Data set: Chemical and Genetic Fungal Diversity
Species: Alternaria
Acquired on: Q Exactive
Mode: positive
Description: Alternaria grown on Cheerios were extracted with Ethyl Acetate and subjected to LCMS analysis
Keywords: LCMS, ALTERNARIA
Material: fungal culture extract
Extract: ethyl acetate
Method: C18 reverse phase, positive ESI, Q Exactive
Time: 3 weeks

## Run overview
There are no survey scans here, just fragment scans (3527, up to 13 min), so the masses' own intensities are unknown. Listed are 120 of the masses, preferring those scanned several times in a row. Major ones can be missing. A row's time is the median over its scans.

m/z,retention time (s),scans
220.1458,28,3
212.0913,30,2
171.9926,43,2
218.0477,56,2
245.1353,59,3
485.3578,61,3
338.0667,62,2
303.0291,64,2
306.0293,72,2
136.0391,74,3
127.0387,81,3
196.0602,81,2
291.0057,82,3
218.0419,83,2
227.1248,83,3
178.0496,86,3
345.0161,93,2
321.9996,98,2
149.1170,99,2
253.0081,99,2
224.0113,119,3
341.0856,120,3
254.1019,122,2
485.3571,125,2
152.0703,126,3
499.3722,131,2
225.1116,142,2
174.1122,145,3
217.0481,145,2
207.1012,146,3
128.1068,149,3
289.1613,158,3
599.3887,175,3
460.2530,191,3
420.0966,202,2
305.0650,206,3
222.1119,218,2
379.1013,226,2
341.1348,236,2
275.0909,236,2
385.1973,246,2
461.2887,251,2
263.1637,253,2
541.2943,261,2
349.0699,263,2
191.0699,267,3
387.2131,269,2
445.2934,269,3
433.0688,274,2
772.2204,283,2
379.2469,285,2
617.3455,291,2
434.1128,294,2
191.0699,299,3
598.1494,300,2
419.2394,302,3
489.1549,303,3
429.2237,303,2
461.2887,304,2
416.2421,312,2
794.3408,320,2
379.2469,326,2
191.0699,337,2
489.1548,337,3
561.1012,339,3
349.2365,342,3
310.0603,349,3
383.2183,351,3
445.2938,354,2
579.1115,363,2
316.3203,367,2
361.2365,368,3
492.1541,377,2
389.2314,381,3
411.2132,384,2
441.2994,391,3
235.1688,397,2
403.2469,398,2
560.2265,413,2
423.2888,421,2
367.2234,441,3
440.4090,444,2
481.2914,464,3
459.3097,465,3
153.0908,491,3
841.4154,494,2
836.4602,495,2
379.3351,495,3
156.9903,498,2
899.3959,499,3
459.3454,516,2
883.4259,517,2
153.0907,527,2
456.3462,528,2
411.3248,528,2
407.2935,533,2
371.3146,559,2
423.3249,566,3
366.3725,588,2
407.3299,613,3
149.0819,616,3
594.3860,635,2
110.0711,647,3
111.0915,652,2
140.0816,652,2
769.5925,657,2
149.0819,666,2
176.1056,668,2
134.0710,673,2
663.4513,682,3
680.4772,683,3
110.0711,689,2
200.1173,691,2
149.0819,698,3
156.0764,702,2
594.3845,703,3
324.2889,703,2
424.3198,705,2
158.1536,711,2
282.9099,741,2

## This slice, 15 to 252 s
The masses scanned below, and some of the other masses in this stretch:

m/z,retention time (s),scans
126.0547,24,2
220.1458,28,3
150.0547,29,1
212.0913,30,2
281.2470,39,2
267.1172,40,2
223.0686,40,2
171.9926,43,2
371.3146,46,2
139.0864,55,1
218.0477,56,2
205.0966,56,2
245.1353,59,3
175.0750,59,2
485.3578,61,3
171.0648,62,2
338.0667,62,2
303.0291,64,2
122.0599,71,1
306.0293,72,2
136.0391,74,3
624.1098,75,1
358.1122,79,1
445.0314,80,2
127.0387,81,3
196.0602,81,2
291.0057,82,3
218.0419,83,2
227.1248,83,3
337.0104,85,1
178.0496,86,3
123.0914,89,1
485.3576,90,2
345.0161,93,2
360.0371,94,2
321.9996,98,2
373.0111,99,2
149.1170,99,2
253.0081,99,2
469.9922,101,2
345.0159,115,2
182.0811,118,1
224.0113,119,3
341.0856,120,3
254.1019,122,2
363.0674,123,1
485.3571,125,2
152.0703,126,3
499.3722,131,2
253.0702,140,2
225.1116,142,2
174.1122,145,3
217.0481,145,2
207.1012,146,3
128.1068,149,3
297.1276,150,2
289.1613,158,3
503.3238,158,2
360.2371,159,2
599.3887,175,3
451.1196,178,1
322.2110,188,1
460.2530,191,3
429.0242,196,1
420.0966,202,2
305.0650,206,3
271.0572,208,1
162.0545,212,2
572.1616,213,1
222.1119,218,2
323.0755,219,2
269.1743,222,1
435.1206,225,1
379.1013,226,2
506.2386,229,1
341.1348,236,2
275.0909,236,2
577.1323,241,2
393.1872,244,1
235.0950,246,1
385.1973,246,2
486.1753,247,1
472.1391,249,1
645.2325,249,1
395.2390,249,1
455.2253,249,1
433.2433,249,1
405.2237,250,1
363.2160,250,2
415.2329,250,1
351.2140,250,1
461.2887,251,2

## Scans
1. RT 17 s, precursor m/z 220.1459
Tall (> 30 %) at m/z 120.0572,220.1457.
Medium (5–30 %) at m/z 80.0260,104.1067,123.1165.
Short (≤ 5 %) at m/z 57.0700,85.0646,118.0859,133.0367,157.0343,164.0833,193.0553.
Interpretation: C11H23ClNO+; most likely C11H22ClNO as [M+H]+. No structure assigned.
Chance of each structure for C11H22ClNO [M+H]+:
  CC1(C)CC(O)CC(C)(C)N1CCCl (in silico), p=0.16
  none of these, p=0.84
Peaks:
  m/z 80.0260 C2H7ClN+ (loss of C9H16O)
  m/z 85.0646 C5H9O+ (loss of C6H14ClN)
  m/z 104.1067 C5H14NO+ (loss of C6H9Cl)
  m/z 120.0572 C5H11ClN+ (loss of C6H12O)
  m/z 123.1165 C9H15+
  m/z 164.0833 C7H15ClNO+ (loss of C4H8)
  m/z 220.1457 C11H23ClNO+ precursor

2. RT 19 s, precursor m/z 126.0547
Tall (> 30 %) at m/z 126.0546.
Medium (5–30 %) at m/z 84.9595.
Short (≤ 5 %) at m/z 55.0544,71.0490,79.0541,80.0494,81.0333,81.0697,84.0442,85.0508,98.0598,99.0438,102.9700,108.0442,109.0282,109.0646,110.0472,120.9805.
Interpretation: Ion formula C6H8NO2+; adduct and structure open.

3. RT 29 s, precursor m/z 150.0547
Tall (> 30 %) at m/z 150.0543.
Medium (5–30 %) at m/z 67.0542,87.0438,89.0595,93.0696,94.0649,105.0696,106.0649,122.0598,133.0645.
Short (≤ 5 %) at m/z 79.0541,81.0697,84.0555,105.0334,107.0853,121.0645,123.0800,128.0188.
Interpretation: Ion formula C8H8NO2+; adduct and structure open.
Chance of each structure:
  Pyridoxal, Cc1ncc(CO)c(C=O)c1O as [M+H-H2O]+, p=0.24
  C1=C2c3occc3CN2CO1 as [M+H]+, p=0.03
  4-methylfuro[2,3-b]pyridin-2-ol, Cc1ccnc2oc(O)cc12 as [M+H]+, p=0.03
  none of these, p=0.70
Peaks:
  m/z 67.0542 C5H7+ (loss of C3HNO2)
  m/z 79.0541 C6H7+ (loss of C2HNO2)
  m/z 94.0649 C6H8N+ (loss of C2O2)
  m/z 105.0334 C7H5O+ (loss of CH3NO)
  m/z 106.0649 C7H8N+ (loss of CO2)
  m/z 122.0598 C7H8NO+ (loss of CO)
  m/z 150.0543 C8H8NO2+ precursor

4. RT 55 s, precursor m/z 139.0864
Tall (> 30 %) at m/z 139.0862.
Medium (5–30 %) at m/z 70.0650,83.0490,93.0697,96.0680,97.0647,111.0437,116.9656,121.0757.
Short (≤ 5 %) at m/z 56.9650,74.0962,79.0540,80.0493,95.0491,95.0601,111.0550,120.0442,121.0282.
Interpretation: Ion formula C7H11N2O+; adduct and structure open.
Peaks:
  m/z 70.0650 C4H8N+ (loss of C3H3NO)
  m/z 79.0540 C6H7+ (loss of CH4N2O)
  m/z 80.0493 C5H6N+ (loss of C2H5NO)
  m/z 83.0490 C5H7O+ (loss of C2H4N2)
  m/z 95.0491 C6H7O+ (loss of CH4N2)
  m/z 95.0601 C5H7N2+ (loss of C2H4O)
  m/z 97.0647 C6H9O+ (loss of CH2N2)
  m/z 111.0550 C5H7N2O+ (loss of C2H4)
  m/z 121.0757 C7H9N2+ (loss of H2O)
  m/z 139.0862 C7H11N2O+ precursor

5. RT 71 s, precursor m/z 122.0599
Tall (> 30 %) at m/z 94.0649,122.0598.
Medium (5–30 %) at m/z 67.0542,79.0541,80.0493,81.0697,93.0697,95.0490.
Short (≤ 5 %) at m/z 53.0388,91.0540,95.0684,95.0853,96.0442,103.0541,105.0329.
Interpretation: Ion formula C7H8NO+; adduct and structure open.
Peaks:
  m/z 53.0388 C4H5+ (loss of C3H3NO)
  m/z 67.0542 C5H7+ (loss of C2HNO)
  m/z 79.0541 C6H7+ (loss of HNCO)
  m/z 80.0493 C5H6N+ (loss of C2H2O)
  m/z 94.0649 C6H8N+ (loss of CO)
  m/z 95.0490 C6H7O+ (loss of HCN)
  m/z 96.0442 C5H6NO+ (loss of C2H2)
  m/z 105.0329 C7H5O+ (loss of NH3)
  m/z 122.0598 C7H8NO+ precursor

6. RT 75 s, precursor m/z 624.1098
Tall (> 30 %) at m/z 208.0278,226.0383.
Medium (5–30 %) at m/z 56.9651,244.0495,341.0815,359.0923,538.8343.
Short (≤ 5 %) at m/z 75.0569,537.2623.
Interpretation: Ranked ion formulas (unconfirmed): C31H23NNaO12+, score 0.18. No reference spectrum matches.

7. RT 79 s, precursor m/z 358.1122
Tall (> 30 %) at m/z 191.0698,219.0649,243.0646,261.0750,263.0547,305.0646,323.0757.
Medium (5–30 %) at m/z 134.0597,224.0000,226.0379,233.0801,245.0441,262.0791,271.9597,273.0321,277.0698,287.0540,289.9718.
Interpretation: C15H20NO9+; most likely C15H16O9 as [M+NH4]+. No structure assigned.
Peaks:
  m/z 191.0698 C11H11O3+ (loss of C4H9NO6)
  m/z 219.0649 C12H11O4+ (loss of C3H9NO5)
  m/z 233.0801 C13H13O4+ (loss of C2H7NO5)
  m/z 243.0646 C14H11O4+
  m/z 245.0441 C13H9O5+
  m/z 261.0750 C14H13O5+
  m/z 263.0547 C13H11O6+
  m/z 277.0698 C14H13O6+
  m/z 287.0540 C15H11O6+
  m/z 305.0646 C15H13O7+ (loss of 2 H2O + NH3)
  m/z 323.0757 C15H15O8+ (loss of H2O + NH3)

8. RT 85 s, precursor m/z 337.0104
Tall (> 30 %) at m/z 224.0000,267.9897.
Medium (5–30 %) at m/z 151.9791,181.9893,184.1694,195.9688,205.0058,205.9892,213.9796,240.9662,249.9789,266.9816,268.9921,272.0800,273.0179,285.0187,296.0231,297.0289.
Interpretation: Probably not a sample metabolite as such: iron adduct ion, FeC12H13N2O6+.

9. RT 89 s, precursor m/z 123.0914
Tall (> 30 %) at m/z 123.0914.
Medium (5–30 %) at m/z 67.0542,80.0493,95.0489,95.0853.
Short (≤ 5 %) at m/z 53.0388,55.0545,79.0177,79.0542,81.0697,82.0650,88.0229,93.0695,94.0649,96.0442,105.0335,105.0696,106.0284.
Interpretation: C7H11N2+; most likely C7H10N2 as [M+H]+. No structure assigned.

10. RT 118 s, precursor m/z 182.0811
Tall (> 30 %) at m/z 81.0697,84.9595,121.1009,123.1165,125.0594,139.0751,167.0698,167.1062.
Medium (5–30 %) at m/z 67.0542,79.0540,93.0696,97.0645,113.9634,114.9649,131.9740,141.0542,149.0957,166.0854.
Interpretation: Ion formula C9H12NO3+; adduct and structure open.

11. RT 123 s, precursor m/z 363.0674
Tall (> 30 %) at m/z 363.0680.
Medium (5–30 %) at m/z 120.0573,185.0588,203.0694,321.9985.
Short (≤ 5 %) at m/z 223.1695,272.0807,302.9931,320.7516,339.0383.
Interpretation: C15H16NaO9+; most likely C15H16O9 as [M+Na]+. No structure assigned. Another ion of the same compound would help confirm this.
Peaks:
  m/z 120.0573 C8H8O+•
  m/z 185.0588 C12H9O2+ (loss of C3H7NaO7)
  m/z 203.0694 C12H11O3+ (loss of C3H5NaO6)
  m/z 363.0680 C15H16NaO9+ precursor

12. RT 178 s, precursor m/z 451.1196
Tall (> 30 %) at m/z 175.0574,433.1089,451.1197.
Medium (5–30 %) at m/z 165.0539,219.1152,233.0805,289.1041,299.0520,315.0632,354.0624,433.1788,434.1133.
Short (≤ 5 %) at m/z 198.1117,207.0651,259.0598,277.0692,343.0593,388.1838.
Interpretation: Neutral losses: H2O to 433.1089. Ranked ion formulas (unconfirmed): C17H27N2O8S2+, score 0.55. Top candidate: [M+H]+ of C17H26N2O8S2. If C17H27N2O8S2+: assigned ions: 433.1089 C17H25N2O7S2+, 354.0624 C15H16NO7S+, 343.0593 C13H15N2O7S+, 315.0632 C12H15N2O6S+, 299.0520 C12H15N2O3S2+, 289.1041 C12H21N2O2S2+, 233.0805 C13H13O4+, 219.1152 C9H19N2O2S+, 207.0651 C11H11O4+, 198.1117 C10H16NO3+, 175.0574 C11H11S+, 165.0539 C9H9O3+. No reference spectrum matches.

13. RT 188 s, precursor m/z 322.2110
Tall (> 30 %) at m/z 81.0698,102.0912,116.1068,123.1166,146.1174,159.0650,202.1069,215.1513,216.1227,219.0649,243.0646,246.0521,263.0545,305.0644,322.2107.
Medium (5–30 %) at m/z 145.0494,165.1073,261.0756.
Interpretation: By mass alone: 146.1174 C7H16NO2+, 123.1166 C9H15+, 116.1068 C6H14NO+, 102.0912 C5H12NO+, 81.0698 C6H9+. Formula: undetermined. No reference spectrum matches.

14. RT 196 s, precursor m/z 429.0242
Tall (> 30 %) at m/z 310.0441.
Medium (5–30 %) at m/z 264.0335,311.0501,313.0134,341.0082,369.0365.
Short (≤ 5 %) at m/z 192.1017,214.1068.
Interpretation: Best ion formula, uncertain: C18H14NaO9S+. Another ion of the same compound would help confirm this.
Peaks:
  m/z 310.0441 C15H11NaO6+•
  m/z 313.0134 C14H10NaO5S+ (loss of C4H4O4)
  m/z 341.0082 C15H10NaO6S+ (loss of C3H4O3)

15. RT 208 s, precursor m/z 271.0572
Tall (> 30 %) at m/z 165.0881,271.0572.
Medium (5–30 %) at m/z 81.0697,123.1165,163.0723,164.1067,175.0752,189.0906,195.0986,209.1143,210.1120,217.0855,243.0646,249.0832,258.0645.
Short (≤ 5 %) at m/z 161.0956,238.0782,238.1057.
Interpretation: Ion formula C13H12NaO5+; adduct and structure open. Another ion of the same compound would help confirm this. Some main peaks are unassigned, so the spectrum may be mixed.

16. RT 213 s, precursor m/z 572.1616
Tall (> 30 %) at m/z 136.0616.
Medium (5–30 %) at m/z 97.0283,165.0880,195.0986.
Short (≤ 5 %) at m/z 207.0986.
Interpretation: By mass alone: 136.0616 C5H6N5+, 97.0283 C5H5O2+. Often a marker: 136.0616 (protonated adenine); isomers are possible. Formula: undetermined. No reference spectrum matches.

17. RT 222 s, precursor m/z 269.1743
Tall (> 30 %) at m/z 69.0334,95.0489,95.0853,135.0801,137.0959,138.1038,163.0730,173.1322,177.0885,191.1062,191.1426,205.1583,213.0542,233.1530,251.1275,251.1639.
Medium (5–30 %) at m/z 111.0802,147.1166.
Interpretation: Neutral losses: H2O to 251.1639, 2 H2O to 233.1530, CH2O2 + H2O to 205.1583. By mass alone: 147.1166 C11H15+, 137.0959 C9H13O+, 135.0801 C9H11O+, 111.0802 C7H11O+, 95.0853 C7H11+, 95.0489 C6H7O+, 69.0334 C4H5O+. Formula: undetermined. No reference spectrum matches.

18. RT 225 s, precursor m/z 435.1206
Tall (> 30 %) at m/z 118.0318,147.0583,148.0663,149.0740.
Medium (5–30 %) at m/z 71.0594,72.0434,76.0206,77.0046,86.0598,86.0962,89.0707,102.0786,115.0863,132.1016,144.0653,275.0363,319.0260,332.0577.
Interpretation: By mass alone: 144.0653 C6H10NO3+, 132.1016 C6H14NO2+, 115.0863 C5H11N2O+, 89.0707 C3H9N2O+, 86.0962 C5H12N+, 86.0598 C4H8NO+. Ranked ion formulas (unconfirmed): C20H23N2O7S+, score 0.37. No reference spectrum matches.

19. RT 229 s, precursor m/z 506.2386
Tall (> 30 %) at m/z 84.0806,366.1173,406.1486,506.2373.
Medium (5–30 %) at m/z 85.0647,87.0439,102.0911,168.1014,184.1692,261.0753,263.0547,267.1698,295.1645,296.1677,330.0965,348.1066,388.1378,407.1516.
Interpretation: By mass alone: 102.0911 C5H12NO+, 87.0439 C4H7O2+, 85.0647 C5H9O+, 84.0806 C5H10N+. Often a marker: 84.0806 (lysine or pipecolate immonium); isomers are possible. Formula: undetermined. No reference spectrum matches.

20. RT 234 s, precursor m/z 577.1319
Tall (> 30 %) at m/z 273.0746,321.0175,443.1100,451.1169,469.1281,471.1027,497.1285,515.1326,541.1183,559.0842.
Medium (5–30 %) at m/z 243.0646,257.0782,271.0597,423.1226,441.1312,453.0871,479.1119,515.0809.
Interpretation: Formula: undetermined. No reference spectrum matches.

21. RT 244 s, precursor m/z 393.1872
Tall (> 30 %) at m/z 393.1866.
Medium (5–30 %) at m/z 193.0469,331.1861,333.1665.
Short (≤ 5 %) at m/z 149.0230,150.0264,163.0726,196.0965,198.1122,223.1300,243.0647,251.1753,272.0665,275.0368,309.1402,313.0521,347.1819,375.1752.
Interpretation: Neutral losses: CH2O2 to 347.1819, C2H4O2 to 333.1665. Formula: undetermined. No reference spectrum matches.

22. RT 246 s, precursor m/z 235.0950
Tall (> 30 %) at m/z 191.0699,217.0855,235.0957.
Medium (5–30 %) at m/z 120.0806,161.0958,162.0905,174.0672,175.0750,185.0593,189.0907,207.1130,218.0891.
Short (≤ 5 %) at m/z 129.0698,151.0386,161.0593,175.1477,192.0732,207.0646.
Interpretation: Neutral losses: H2O to 217.0855, CH2O2 to 189.0907, C2H4O2 to 175.0750, C2H2O3 to 161.0958. Formula: undetermined. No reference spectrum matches. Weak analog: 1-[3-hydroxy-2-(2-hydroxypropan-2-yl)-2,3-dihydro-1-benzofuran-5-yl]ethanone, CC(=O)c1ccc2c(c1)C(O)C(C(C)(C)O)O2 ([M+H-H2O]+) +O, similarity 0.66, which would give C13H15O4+.

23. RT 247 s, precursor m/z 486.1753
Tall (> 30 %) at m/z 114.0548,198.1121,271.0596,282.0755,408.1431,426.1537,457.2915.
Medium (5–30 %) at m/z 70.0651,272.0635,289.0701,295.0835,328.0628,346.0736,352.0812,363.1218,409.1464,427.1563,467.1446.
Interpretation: Neutral losses: C2H4O2 to 426.1537. By mass alone: 114.0548 C5H8NO2+, 70.0651 C4H8N+. Often a marker: 70.0651 (proline immonium); isomers are possible. Ranked ion formulas (unconfirmed): C26H32NO4S2+, score 0.27. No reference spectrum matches.

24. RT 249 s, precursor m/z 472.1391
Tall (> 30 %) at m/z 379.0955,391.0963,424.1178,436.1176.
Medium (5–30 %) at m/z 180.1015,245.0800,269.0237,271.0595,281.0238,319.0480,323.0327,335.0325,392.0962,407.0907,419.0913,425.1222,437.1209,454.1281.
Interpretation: Neutral losses: H2O to 454.1281, 2 H2O to 436.1176. Formula: undetermined. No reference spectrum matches.

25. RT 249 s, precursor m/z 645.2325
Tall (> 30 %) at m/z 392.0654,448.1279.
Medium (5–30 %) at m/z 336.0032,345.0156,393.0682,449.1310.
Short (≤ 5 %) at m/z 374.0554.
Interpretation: Best ion formula, uncertain: C33H39O13+. The selected precursor is its M+2 isotope peak.

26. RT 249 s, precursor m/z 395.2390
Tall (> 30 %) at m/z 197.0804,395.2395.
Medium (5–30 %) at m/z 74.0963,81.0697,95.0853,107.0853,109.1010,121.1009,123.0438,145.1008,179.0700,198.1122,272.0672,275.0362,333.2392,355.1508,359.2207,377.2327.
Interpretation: C20H36NaO6+; most likely C20H36O6 as [M+Na]+. No structure assigned. A better scan would help confirm this.
Peaks:
  m/z 81.0697 C6H9+
  m/z 95.0853 C7H11+
  m/z 107.0853 C8H11+
  m/z 109.1010 C8H13+
  m/z 121.1009 C9H13+
  m/z 123.0438 C7H7O2+
  m/z 145.1008 C11H13+
  m/z 179.0700 C10H11O3+
  m/z 197.0804 C10H13O4+
  m/z 333.2392 C19H34NaO3+ (loss of CH2O3)
  m/z 395.2395 C20H36NaO6+ precursor

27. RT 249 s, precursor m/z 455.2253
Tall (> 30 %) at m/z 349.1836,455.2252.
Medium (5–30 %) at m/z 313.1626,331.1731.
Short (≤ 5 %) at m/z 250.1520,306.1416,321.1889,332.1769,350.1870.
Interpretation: Tentatively CC(C)CC1NC(=O)C(C)N(C)C(=O)CNC(=O)C(C(O)c2ccccc2)N(C)C1=O or a related isomer (C22H32N4O5, [M+Na]+).
Peaks:
  m/z 306.1416 C13H21N3NaO4+ (loss of C9H11NO)
  m/z 313.1626 C15H22N4NaO2+ (loss of C7H10O3)
  m/z 321.1889 C14H26N4NaO3+ (loss of C8H6O2)
  m/z 331.1731 C15H24N4NaO3+ (loss of C7H8O2)
  m/z 349.1836 C15H26N4NaO4+ (loss of C7H6O)
  m/z 455.2252 C22H32N4NaO5+ precursor

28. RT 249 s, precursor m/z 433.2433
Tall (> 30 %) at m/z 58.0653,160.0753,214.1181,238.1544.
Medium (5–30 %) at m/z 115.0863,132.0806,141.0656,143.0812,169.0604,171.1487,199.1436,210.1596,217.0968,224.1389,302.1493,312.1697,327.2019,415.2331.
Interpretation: Comes out with scan 27, and together they fit one molecule, C22H32N4O5, as [M+Na]+ there and [M+H]+ here. Tentatively CC(C)CC1NC(=O)C(C)N(C)C(=O)CNC(=O)C(C(O)c2ccccc2)N(C)C1=O or a related isomer (C22H32N4O5, [M+H]+). Likely class: Carboxylic acids and derivatives.
Peaks:
  m/z 58.0653 C3H8N+
  m/z 115.0863 C5H11N2O+
  m/z 132.0806 C9H10N+
  m/z 141.0656 C6H9N2O2+
  m/z 143.0812 C6H11N2O2+
  m/z 160.0753 C10H10NO+
  m/z 169.0604 C7H9N2O3+
  m/z 171.1487 C9H19N2O+
  m/z 199.1436 C10H19N2O2+
  m/z 210.1596 C11H20N3O+
  m/z 214.1181 C9H16N3O3+
  m/z 217.0968 C12H13N2O2+
  m/z 224.1389 C11H18N3O2+
  m/z 238.1544 C12H20N3O2+ (loss of C10H13NO3)
  m/z 302.1493 C16H20N3O3+ (loss of C6H13NO2)
  m/z 312.1697 C18H22N3O2+ (loss of C4H11NO3)
  m/z 327.2019 C15H27N4O4+ (loss of C7H6O)
  m/z 415.2331 C22H31N4O4+ (loss of H2O)

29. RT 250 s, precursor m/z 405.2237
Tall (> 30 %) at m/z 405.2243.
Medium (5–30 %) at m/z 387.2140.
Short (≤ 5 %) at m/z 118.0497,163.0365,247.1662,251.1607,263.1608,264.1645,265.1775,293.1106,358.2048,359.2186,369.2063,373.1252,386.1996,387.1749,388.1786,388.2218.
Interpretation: Best ion formula, uncertain: C21H34NaO6+.
Peaks:
  m/z 163.0365 C7H8NaO3+
  m/z 247.1662 C14H24NaO2+ (loss of C7H10O4)
  m/z 251.1607 C13H24NaO3+ (loss of C8H10O3)
  m/z 263.1608 C14H24NaO3+ (loss of C7H10O3)
  m/z 265.1775 C14H26NaO3+ (loss of C7H8O3)
  m/z 359.2186 C20H32NaO4+ (loss of CH2O2)
  m/z 387.2140 C21H32NaO5+ (loss of H2O)
  m/z 388.2218 C21H33NaO5+•
  m/z 405.2243 C21H34NaO6+ precursor

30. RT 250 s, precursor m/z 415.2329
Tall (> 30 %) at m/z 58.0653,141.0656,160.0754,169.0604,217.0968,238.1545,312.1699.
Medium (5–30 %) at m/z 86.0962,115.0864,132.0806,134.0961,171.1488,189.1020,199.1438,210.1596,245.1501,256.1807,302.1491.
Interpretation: Tentatively Tentoxin, CC(C)CC1NC(=O)C(C)N(C)C(=O)CNC(=O)C(=Cc2ccccc2)N(C)C1=O or a related isomer (C22H30N4O4, [M+H]+). Likely class: Carboxylic acids and derivatives.
Peaks:
  m/z 58.0653 C3H8N+
  m/z 86.0962 C5H12N+
  m/z 115.0864 C5H11N2O+
  m/z 132.0806 C9H10N+
  m/z 134.0961 C9H12N+
  m/z 141.0656 C6H9N2O2+
  m/z 160.0754 C10H10NO+
  m/z 169.0604 C7H9N2O3+
  m/z 171.1488 C9H19N2O+
  m/z 189.1020 C11H13N2O+
  m/z 199.1438 C10H19N2O2+
  m/z 210.1596 C11H20N3O+
  m/z 217.0968 C12H13N2O2+ (loss of C10H18N2O2)
  m/z 238.1545 C12H20N3O2+ (loss of C10H11NO2)
  m/z 245.1501 C11H21N2O4+ (loss of C11H10N2)
  m/z 256.1807 C16H22N3+ (loss of C6H9NO4)
  m/z 302.1491 C16H20N3O3+ (loss of C6H11NO)
  m/z 312.1699 C18H22N3O2+ (loss of C4H9NO2)

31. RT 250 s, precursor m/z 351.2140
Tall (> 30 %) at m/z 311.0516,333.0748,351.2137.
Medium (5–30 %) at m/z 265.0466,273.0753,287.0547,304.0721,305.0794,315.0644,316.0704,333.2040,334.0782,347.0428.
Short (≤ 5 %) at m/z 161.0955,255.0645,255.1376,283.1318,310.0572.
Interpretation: Ion formula C18H32NaO5+; adduct and structure open. A better scan would help confirm this. Some main peaks are unassigned, so the spectrum may be mixed.

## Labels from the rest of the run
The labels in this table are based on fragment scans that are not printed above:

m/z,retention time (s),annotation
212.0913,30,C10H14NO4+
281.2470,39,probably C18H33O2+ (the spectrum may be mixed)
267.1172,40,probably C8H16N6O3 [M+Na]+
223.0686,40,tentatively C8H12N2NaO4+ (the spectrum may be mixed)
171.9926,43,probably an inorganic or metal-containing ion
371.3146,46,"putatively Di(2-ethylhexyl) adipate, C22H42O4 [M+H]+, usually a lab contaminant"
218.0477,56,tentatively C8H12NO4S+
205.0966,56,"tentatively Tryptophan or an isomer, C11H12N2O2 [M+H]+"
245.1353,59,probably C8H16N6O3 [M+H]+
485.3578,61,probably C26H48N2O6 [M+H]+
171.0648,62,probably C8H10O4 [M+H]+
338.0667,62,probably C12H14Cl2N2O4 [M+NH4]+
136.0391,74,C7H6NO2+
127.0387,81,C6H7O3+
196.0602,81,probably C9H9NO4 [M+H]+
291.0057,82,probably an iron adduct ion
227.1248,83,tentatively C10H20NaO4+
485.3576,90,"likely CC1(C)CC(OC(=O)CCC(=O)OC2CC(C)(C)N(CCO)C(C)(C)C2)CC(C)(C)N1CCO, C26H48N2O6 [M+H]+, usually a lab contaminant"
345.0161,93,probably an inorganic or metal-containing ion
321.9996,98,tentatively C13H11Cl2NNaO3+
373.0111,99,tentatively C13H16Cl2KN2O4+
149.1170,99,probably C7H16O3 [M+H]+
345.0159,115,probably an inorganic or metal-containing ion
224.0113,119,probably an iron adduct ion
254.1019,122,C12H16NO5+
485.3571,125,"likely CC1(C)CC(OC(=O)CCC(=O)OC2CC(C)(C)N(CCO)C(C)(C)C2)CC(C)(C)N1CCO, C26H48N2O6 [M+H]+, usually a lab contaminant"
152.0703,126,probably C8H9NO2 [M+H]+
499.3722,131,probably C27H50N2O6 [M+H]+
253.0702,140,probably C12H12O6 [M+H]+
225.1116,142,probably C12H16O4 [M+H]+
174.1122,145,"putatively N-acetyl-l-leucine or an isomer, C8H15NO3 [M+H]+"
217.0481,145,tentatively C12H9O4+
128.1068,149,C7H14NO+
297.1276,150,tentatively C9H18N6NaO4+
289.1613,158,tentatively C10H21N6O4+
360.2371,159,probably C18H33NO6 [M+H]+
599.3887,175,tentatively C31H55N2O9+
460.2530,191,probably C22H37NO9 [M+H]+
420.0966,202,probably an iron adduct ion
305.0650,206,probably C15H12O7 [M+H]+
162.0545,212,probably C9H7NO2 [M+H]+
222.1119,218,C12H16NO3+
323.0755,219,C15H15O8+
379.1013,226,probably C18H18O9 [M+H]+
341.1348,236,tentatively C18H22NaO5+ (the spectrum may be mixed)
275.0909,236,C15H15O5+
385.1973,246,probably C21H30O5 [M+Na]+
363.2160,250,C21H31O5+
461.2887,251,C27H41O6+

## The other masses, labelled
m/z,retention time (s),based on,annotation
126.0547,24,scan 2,probably C6H8NO2+
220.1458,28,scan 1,probably C11H22ClNO [M+H]+
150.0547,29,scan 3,C8H8NO2+
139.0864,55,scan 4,C7H11N2O+
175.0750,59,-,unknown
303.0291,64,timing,probably [M+H-H2O]+ of the molecule that gives 338.0667 (C12H14Cl2N2O4)
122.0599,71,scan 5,C7H8NO+
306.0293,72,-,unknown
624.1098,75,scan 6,unknown
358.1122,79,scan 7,probably C15H16O9 [M+NH4]+
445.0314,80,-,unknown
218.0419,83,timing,probably [M+Na]+ of the molecule that gives 196.0602 (C9H9NO4)
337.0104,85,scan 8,probably an iron adduct ion
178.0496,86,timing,probably [M+H-H2O]+ of the molecule that gives 196.0602 (C9H9NO4)
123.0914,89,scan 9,probably C7H10N2 [M+H]+
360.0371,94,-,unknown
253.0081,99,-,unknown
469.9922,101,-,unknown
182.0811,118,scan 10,probably C9H12NO3+
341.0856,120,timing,probably [M+H]+ of the molecule that gives 363.0674 (C15H16O9)
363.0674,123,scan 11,probably C15H16O9 [M+Na]+
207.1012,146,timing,probably [M+H-H2O]+ of the molecule that gives 225.1116 (C12H16O4)
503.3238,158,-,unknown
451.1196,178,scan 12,unknown
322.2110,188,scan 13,unknown
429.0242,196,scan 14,tentatively C18H14NaO9S+
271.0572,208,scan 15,probably C13H12NaO5+ (the spectrum may be mixed)
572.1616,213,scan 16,unknown
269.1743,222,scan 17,unknown
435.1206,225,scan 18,unknown
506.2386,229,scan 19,unknown
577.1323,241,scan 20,unknown
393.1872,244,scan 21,unknown
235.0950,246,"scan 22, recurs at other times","unknown (perhaps background, or a peak's tail)"
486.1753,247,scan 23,unknown
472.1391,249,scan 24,unknown
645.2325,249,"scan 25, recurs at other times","perhaps an isotope peak of C33H39O13+ (perhaps background, or a peak's tail)"
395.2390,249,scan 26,probably C20H36O6 [M+Na]+
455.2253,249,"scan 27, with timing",probably [M+Na]+ of the molecule that gives 433.2433 (C22H32N4O5)
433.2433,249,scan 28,"tentatively CC(C)CC1NC(=O)C(C)N(C)C(=O)CNC(=O)C(C(O)c2ccccc2)N(C)C1=O or an isomer, C22H32N4O5 [M+H]+"
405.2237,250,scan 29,tentatively C21H34NaO6+
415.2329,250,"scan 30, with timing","tentatively Tentoxin or an isomer, C22H30N4O4 [M+H]+, though it may just be [M+H-H2O]+ of the molecule that gives 433.2433 (C22H32N4O5)"
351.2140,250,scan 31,probably C18H32NaO5+ (the spectrum may be mixed)

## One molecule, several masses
- At 62 s, 2 masses probably come from one molecule, C12H14Cl2N2O4: 338.0667 [M+NH4]+ and 303.0291 [M+H-H2O]+.
- At 81 s, 3 masses probably come from one molecule, C9H9NO4: 196.0602 [M+H]+, 218.0419 [M+Na]+ and 178.0496 [M+H-H2O]+.
- At 123 s, 2 masses probably come from one molecule, C15H16O9: 363.0674 [M+Na]+ and 341.0856 [M+H]+.
- At 142 s, 2 masses probably come from one molecule, C12H16O4: 225.1116 [M+H]+ and 207.1012 [M+H-H2O]+.
- At 249 s, 2 masses probably come from one molecule, tentatively CC(C)CC1NC(=O)C(C)N(C)C(=O)CNC(=O)C(C(O)c2ccccc2)N(C)C1=O or an isomer (C22H32N4O5): 433.2433 [M+H]+ and 455.2253 [M+Na]+.